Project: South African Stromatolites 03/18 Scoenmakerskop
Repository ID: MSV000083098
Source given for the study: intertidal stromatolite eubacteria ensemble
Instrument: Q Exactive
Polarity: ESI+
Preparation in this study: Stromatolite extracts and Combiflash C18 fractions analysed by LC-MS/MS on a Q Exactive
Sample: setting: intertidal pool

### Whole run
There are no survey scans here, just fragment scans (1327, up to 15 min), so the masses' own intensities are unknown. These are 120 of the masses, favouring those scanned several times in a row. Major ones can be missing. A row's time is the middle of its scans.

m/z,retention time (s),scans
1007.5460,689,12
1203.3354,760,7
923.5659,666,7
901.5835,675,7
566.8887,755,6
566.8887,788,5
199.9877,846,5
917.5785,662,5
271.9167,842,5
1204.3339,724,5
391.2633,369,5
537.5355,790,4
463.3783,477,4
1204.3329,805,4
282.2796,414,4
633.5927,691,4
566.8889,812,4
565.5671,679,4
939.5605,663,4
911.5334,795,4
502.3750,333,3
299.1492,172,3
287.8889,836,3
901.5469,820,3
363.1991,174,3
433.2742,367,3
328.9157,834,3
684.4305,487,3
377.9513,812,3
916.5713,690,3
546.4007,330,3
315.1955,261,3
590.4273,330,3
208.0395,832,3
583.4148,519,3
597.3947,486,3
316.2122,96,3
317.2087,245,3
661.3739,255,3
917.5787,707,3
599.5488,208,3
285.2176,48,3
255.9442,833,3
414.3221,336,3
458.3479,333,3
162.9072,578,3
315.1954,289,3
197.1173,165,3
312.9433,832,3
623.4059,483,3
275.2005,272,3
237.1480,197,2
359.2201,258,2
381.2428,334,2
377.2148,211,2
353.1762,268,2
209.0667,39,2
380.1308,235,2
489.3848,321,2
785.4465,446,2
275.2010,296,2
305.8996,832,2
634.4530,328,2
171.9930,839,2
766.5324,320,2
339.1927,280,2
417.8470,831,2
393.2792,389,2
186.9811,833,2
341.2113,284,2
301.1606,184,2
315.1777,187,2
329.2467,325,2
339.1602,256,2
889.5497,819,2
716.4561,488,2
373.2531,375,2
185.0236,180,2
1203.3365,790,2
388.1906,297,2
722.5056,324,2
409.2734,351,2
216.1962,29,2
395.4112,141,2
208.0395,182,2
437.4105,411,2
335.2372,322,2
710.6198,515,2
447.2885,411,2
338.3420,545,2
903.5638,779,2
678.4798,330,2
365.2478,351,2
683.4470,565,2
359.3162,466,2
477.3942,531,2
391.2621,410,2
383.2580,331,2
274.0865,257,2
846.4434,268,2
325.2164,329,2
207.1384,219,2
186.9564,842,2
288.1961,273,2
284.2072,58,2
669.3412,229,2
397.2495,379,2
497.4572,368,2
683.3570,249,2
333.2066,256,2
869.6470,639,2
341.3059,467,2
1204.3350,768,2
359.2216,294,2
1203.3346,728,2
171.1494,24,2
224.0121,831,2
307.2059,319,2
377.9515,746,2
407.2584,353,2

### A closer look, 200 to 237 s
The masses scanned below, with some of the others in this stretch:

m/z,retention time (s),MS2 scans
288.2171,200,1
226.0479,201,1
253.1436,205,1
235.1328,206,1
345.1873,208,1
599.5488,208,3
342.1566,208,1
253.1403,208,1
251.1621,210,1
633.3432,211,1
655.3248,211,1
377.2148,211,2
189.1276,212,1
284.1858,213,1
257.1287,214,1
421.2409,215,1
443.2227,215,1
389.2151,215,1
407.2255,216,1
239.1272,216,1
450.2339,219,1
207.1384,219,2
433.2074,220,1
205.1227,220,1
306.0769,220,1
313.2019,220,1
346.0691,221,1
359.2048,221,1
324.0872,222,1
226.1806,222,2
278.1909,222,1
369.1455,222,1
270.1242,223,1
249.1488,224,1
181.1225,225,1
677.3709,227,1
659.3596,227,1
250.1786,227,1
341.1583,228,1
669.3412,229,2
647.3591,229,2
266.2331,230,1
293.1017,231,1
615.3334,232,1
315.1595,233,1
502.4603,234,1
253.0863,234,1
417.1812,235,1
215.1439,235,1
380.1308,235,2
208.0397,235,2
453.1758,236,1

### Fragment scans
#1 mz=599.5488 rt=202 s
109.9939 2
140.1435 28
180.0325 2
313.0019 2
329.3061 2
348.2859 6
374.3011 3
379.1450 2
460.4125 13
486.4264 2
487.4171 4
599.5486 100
Likely formula C35H66N8 ([M+H]+, ion C35H67N8+). (p = 0.87). Class: Organonitrogen compounds.
Ranked candidates for C35H66N8 [M+H]+:
- CC(C)(C)CC(C)(C)Nc1nc2nc(n1)N(C1CC(C)(C)NC(C)(C)C1)CCCCCCN2C1CC(C)(C)NC(C)(C)C1: 0.25
- Cc1nc(NC2CCCCC2)nc(N(CCCCCCN(C)C2CC(C)(C)NC(C)(C)C2)C2CC(C)(C)NC(C)(C)C2)n1: 0.06
- none of these: 0.69
Peak formulas, by exact mass:
- 140.1435 = C9H18N+
- 460.4125 = C26H50N7+
- 486.4264 = C28H52N7+
- 599.5486 = precursor

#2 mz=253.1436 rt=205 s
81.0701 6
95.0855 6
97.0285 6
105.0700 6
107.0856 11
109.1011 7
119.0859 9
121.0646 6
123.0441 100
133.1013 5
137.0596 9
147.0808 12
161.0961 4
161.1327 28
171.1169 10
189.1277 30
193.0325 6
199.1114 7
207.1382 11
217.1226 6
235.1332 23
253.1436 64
Likely formula C14H20O4 ([M+H]+, ion C14H21O4+). (p = 0.82).
Peak formulas, by exact mass:
- 81.0701 = C6H9+
- 95.0855 = C7H11+
- 97.0285 = C5H5O2+
- 105.0700 = C8H9+
- 107.0856 = C8H11+
- 109.1011 = C8H13+
- 119.0859 = C9H11+
- 121.0646 = C8H9O+
- 123.0441 = C7H7O2+
- 133.1013 = C10H13+
- 137.0596 = C8H9O2+
- 147.0808 = C10H11O+
- 161.0961 = C11H13O+
- 161.1327 = C12H17+
- 171.1169 = C13H15+
- 189.1277 = C13H17O+
- 199.1114 = C14H15O+
- 207.1382 = C13H19O2+
- 217.1226 = C14H17O2+
- 235.1332 = C14H19O3+
- 253.1436 = precursor

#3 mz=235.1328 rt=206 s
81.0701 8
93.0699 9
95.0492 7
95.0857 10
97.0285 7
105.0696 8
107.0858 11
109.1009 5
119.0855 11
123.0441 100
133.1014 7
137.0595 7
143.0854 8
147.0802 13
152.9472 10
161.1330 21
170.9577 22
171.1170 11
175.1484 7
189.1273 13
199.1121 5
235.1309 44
Elutes with scan 2, and together they fit one molecule, C14H20O4, as [M+H]+ there and [M+H-H2O]+ here. The ion is then C14H19O3+.
Peak formulas, by exact mass:
- 81.0701 = C6H9+
- 93.0699 = C7H9+
- 95.0492 = C6H7O+
- 95.0857 = C7H11+
- 97.0285 = C5H5O2+
- 105.0696 = C8H9+
- 107.0858 = C8H11+
- 109.1009 = C8H13+
- 119.0855 = C9H11+
- 123.0441 = C7H7O2+
- 133.1014 = C10H13+
- 137.0595 = C8H9O2+
- 143.0854 = C11H11+
- 147.0802 = C10H11O+
- 161.1330 = C12H17+
- 171.1170 = C13H15+
- 189.1273 = C13H17O+
- 199.1121 = C14H15O+
- 235.1309 = precursor

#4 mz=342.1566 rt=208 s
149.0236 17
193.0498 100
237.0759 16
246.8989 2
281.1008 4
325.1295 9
Likely formula C16H20O7 ([M+NH4]+, ion C16H24NO7+). (p = 0.99).
Ranked candidates for C16H20O7 [M+NH4]+:
- O=C1OCCOCCOCCOCCOC(=O)c2cccc1c2: 0.27
- O=C1OCCOCCOCCOCCOC(=O)c2ccccc21: 0.08
- O=C1OCCOCCOCCOCCOC(=O)c2ccc1cc2: 0.04
- none of these: 0.61
Peak formulas, by exact mass:
- 149.0236 = C8H5O3+
- 193.0498 = C10H9O4+
- 237.0759 = C12H13O5+
- 325.1295 = C16H21O7+

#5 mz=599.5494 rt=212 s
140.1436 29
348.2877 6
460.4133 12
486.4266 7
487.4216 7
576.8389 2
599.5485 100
Likely formula C35H66N8 ([M+H]+, ion C35H67N8+). (p = 0.88). Class: Organonitrogen compounds.
Ranked candidates for C35H66N8 [M+H]+:
- CC(C)(C)CC(C)(C)Nc1nc2nc(n1)N(C1CC(C)(C)NC(C)(C)C1)CCCCCCN2C1CC(C)(C)NC(C)(C)C1: 0.25
- Cc1nc(NC2CCCCC2)nc(N(CCCCCCN(C)C2CC(C)(C)NC(C)(C)C2)C2CC(C)(C)NC(C)(C)C2)n1: 0.06
- none of these: 0.69
Peak formulas, by exact mass:
- 140.1436 = C9H18N+
- 348.2877 = C18H34N7+
- 460.4133 = C26H50N7+
- 486.4266 = C28H52N7+
- 487.4216 = C27H51N8+
- 599.5485 = precursor

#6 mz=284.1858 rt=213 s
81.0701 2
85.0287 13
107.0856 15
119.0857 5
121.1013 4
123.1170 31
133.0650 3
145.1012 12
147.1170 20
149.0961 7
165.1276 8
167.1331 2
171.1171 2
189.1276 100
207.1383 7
Likely formula C15H22O4 ([M+NH4]+, ion C15H26NO4+). (p = 0.98).
Peak formulas, by exact mass:
- 85.0287 = C4H5O2+
- 107.0856 = C8H11+
- 119.0857 = C9H11+
- 121.1013 = C9H13+
- 123.1170 = C9H15+
- 145.1012 = C11H13+
- 147.1170 = C11H15+
- 149.0961 = C10H13O+
- 165.1276 = C11H17O+
- 189.1276 = C13H17O+
- 207.1383 = C13H19O2+

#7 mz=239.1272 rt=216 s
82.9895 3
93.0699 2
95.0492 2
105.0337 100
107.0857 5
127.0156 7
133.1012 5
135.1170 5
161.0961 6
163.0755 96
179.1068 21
Likely formula C13H18O4 ([M+H]+, ion C13H19O4+). (p = 0.95). Class: Benzene and substituted derivatives.
Peak formulas, by exact mass:
- 105.0337 = C7H5O+
- 107.0857 = C8H11+
- 133.1012 = C10H13+
- 135.1170 = C10H15+
- 161.0961 = C11H13O+
- 163.0755 = C10H11O2+
- 179.1068 = C11H15O2+

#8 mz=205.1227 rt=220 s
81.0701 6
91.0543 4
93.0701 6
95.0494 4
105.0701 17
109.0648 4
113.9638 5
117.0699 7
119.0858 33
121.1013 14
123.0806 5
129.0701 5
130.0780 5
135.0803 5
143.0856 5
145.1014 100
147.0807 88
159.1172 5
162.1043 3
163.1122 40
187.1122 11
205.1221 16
Composition C13H17O2+; not identified further. (p = 1.00).
Peak formulas, by exact mass:
- 81.0701 = C6H9+
- 93.0701 = C7H9+
- 95.0494 = C6H7O+
- 105.0701 = C8H9+
- 117.0699 = C9H9+
- 119.0858 = C9H11+
- 121.1013 = C9H13+
- 123.0806 = C8H11O+
- 129.0701 = C10H9+
- 135.0803 = C9H11O+
- 143.0856 = C11H11+
- 145.1014 = C11H13+
- 147.0807 = C10H11O+
- 159.1172 = C12H15+
- 163.1122 = C11H15O+
- 187.1122 = C13H15O+
- 205.1221 = precursor

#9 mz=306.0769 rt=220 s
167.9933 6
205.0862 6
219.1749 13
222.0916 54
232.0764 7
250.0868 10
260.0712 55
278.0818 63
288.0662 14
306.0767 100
Composition C18H12NO4+; not identified further. (p = 1.00).
Peak formulas, by exact mass:
- 222.0916 = C15H12NO+
- 232.0764 = C16H10NO+
- 250.0868 = C16H12NO2+
- 260.0712 = C17H10NO2+
- 278.0818 = C17H12NO3+
- 288.0662 = C18H10NO3+
- 306.0767 = precursor

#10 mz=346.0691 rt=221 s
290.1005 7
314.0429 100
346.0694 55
Likely formula C18H13NO5 ([M+Na]+, ion C18H13NNaO5+). This ion alone may not settle the call. (p = 0.93).
Peak formulas, by exact mass:
- 314.0429 = C17H9NNaO4+
- 346.0694 = precursor

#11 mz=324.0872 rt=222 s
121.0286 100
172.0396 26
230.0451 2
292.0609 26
Appears at about the same time as scan 10, and together they fit one molecule, C18H13NO5, as [M+Na]+ there and [M+H]+ here. The ion is then C18H14NO5+.
Ranked candidates for C18H13NO5 [M+H]+:
- COC(=O)c1ccccc1NC=C1C(=O)Oc2ccccc2C1=O (in silico): 0.14
- none of these: 0.86
Peak formulas, by exact mass:
- 121.0286 = C7H5O2+
- 172.0396 = C10H6NO2+
- 292.0609 = C17H10NO4+

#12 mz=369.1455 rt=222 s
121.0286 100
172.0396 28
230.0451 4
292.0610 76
Likely formula C20H20N2O5 ([M+H]+, ion C20H21N2O5+). (p = 0.73).
Peak formulas, by exact mass:
- 121.0286 = C7H5O2+
- 172.0396 = C10H6NO2+
- 292.0610 = C17H10NO4+

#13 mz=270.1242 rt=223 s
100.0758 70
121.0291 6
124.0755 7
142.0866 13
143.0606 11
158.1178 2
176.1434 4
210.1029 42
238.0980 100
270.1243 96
Likely formula C15H15N3O2 ([M+H]+, ion C15H16N3O2+). (p = 0.76).
Peak formulas, by exact mass:
- 100.0758 = C5H10NO+
- 121.0291 = C7H5O2+
- 124.0755 = C7H10NO+
- 142.0866 = C7H12NO2+
- 143.0606 = C9H7N2+
- 210.1029 = C13H12N3+
- 238.0980 = C14H12N3O+
- 270.1243 = precursor

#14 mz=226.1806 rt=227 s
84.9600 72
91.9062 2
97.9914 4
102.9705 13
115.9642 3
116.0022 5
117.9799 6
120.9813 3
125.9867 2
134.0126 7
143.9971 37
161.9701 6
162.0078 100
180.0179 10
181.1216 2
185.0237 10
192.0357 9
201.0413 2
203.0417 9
Best ion formula, uncertain: C13H24NO2+. A better scan would help confirm this. Much of the strong signal is not assigned to this ion.

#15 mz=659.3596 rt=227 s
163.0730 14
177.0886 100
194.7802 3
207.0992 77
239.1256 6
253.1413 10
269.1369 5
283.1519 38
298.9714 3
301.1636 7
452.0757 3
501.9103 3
Ranked ion formulas (unconfirmed): C35H56NaO8S+ 0.11. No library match.

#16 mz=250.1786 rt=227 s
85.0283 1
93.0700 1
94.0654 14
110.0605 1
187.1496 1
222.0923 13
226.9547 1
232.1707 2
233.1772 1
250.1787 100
Likely formula C13H25NO2 ([M+Na]+, ion C13H25NNaO2+). This ion alone may not settle the call. (p = 0.77).
Peak formulas, by exact mass:
- 85.0283 = C4H5O2+
- 93.0700 = C7H9+
- 94.0654 = C6H8N+
- 110.0605 = C6H8NO+
- 250.1787 = precursor

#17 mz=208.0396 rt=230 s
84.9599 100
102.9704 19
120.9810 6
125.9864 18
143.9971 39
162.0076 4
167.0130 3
Likely calcium adduct ion: CaC7H10N3O2+. (p = 0.80)

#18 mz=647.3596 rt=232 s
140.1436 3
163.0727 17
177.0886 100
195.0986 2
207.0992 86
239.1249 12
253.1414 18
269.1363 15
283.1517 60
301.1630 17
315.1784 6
Best ion formula, uncertain: C24H47N12O9+. (p = 0.54).
Ranked candidates for C24H46N12O9 [M+H]+:
- COCN(COC)c1nc(NCOCNc2nc(N(COC)COC)nc(N(COC)COC)n2)nc(N(COC)COC)n1: 0.33
- none of these: 0.67
Peak formulas, by exact mass:
- 163.0727 = C6H7N6+
- 177.0886 = C7H9N6+
- 207.0992 = C8H11N6O+
- 253.1414 = C10H17N6O2+
- 269.1363 = C10H17N6O3+
- 283.1517 = C11H19N6O3+

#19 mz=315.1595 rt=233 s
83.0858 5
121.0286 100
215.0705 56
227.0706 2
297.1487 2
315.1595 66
Likely formula C19H22O4 ([M+H]+, ion C19H23O4+). (p = 0.99). Class: Benzene and substituted derivatives.
Peak formulas, by exact mass:
- 83.0858 = C6H11+
- 121.0286 = C7H5O2+
- 215.0705 = C13H11O3+
- 315.1595 = precursor

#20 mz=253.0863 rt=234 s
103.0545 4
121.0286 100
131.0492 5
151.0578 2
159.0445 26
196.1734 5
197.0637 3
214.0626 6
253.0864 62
Composition C16H13O3+; not identified further. (p = 1.00). Class: Benzene and substituted derivatives.
Peak formulas, by exact mass:
- 121.0286 = C7H5O2+
- 131.0492 = C9H7O+
- 159.0445 = C10H7O2+
- 253.0864 = precursor

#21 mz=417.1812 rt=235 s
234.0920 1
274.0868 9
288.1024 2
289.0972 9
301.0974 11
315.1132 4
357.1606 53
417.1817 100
Best ion formula, uncertain: C25H25N2O4+. (p = 0.65).
Peak formulas, by exact mass:
- 274.0868 = C18H12NO2+
- 289.0972 = C18H13N2O2+
- 301.0974 = C19H13N2O2+
- 315.1132 = C20H15N2O2+
- 357.1606 = C23H21N2O2+
- 417.1817 = precursor

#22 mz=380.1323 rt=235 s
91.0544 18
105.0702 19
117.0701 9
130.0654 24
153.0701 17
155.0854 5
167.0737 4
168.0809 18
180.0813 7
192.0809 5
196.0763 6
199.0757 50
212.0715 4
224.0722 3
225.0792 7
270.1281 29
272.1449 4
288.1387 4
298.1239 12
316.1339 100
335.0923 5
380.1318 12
Ranked ion formulas (unconfirmed): C22H22NO3S+ 0.77. Top candidate: [M+H]+ of C22H21NO3S. If C22H22NO3S+: assigned ions: 316.1339 C21H18NO2+, 298.1239 C21H16NO+, 270.1281 C20H16N+, 212.0715 C13H10NO2+, 199.0757 C13H11O2+, 196.0763 C13H10NO+, 192.0809 C14H10N+, 180.0813 C13H10N+, 168.0809 C12H10N+, 155.0854 C12H11+, 153.0701 C12H9+, 130.0654 C9H8N+, 117.0701 C9H9+, 105.0702 C8H9+, 91.0544 C7H7+. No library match.

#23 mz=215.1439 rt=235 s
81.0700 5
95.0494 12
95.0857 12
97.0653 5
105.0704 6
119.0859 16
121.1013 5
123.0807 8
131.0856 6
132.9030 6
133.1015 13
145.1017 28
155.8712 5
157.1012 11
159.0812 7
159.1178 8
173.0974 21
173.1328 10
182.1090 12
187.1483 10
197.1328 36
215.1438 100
Composition C15H19O+; not identified further. (p = 1.00).
Peak formulas, by exact mass:
- 81.0700 = C6H9+
- 95.0494 = C6H7O+
- 95.0857 = C7H11+
- 97.0653 = C6H9O+
- 105.0704 = C8H9+
- 119.0859 = C9H11+
- 121.1013 = C9H13+
- 123.0807 = C8H11O+
- 131.0856 = C10H11+
- 133.1015 = C10H13+
- 145.1017 = C11H13+
- 157.1012 = C12H13+
- 159.0812 = C11H11O+
- 159.1178 = C12H15+
- 173.1328 = C13H17+
- 182.1090 = C14H14+•
- 187.1483 = C14H19+
- 197.1328 = C15H17+
- 215.1438 = precursor

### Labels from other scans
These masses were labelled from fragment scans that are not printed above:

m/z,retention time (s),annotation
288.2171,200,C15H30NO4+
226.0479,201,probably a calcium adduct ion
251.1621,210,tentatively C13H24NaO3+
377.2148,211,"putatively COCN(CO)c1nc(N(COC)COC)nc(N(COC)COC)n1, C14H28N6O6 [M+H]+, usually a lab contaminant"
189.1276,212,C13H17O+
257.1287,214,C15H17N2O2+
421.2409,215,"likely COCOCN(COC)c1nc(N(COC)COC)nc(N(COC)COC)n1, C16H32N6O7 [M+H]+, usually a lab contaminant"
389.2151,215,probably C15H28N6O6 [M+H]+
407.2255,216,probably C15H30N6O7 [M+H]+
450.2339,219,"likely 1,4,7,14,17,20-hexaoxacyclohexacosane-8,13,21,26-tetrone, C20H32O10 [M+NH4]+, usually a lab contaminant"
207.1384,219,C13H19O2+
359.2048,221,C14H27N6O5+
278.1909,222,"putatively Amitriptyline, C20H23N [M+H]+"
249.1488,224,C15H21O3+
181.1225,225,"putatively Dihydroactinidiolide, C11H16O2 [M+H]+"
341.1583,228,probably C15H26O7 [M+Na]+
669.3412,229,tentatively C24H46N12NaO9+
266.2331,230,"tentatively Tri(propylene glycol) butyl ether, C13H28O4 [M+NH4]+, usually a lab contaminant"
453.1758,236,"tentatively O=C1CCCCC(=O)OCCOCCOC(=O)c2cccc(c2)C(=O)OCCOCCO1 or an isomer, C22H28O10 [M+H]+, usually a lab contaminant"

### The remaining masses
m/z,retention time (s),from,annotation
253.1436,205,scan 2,probably C14H20O4 [M+H]+
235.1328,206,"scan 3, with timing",probably [M+H-H2O]+ of the molecule that gives 253.1436 (C14H20O4)
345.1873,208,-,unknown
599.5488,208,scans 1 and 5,probably C35H66N8 [M+H]+
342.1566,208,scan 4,probably C16H20O7 [M+NH4]+
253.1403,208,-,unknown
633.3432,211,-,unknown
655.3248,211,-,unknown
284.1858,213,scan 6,probably C15H22O4 [M+NH4]+
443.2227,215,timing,"probably [M+Na]+ of the molecule that gives 421.2409 (likely COCOCN(COC)c1nc(N(COC)COC)nc(N(COC)COC)n1), usually a lab contaminant"
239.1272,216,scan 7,probably C13H18O4 [M+H]+
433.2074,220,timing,"probably [M+H]+ of the molecule that gives 450.2339 (C20H32O10), usually a lab contaminant"
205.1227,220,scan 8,C13H17O2+
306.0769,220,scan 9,C18H12NO4+
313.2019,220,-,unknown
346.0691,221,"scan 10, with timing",probably [M+Na]+ of the molecule that gives 324.0872 (C18H13NO5)
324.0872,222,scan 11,probably C18H13NO5 [M+H]+
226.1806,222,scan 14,tentatively C13H24NO2+ (the spectrum may be mixed)
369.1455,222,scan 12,probably C20H20N2O5 [M+H]+
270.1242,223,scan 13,probably C15H15N3O2 [M+H]+
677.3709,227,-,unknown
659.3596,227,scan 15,unknown
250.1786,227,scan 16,probably C13H25NO2 [M+Na]+
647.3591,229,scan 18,tentatively C24H47N12O9+
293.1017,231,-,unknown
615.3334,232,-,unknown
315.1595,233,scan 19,probably C19H22O4 [M+H]+
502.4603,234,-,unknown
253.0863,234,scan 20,C16H13O3+
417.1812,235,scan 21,tentatively C25H25N2O4+
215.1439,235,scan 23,C15H19O+
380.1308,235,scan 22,unknown
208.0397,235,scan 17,probably a calcium adduct ion

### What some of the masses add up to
- At 205 s, 2 masses probably come from one molecule, C14H20O4: 253.1436 [M+H]+ and 235.1328 [M+H-H2O]+.
- At 215 s, 2 masses probably come from one molecule, likely COCOCN(COC)c1nc(N(COC)COC)nc(N(COC)COC)n1 (C16H32N6O7), usually a lab contaminant: 421.2409 [M+H]+ and 443.2227 [M+Na]+.
- At 219 s, 2 masses probably come from one molecule, likely 1,4,7,14,17,20-hexaoxacyclohexacosane-8,13,21,26-tetrone (C20H32O10), usually a lab contaminant: 450.2339 [M+NH4]+ and 433.2074 [M+H]+.
- At 222 s, 2 masses probably come from one molecule, C18H13NO5: 324.0872 [M+H]+ and 346.0691 [M+Na]+.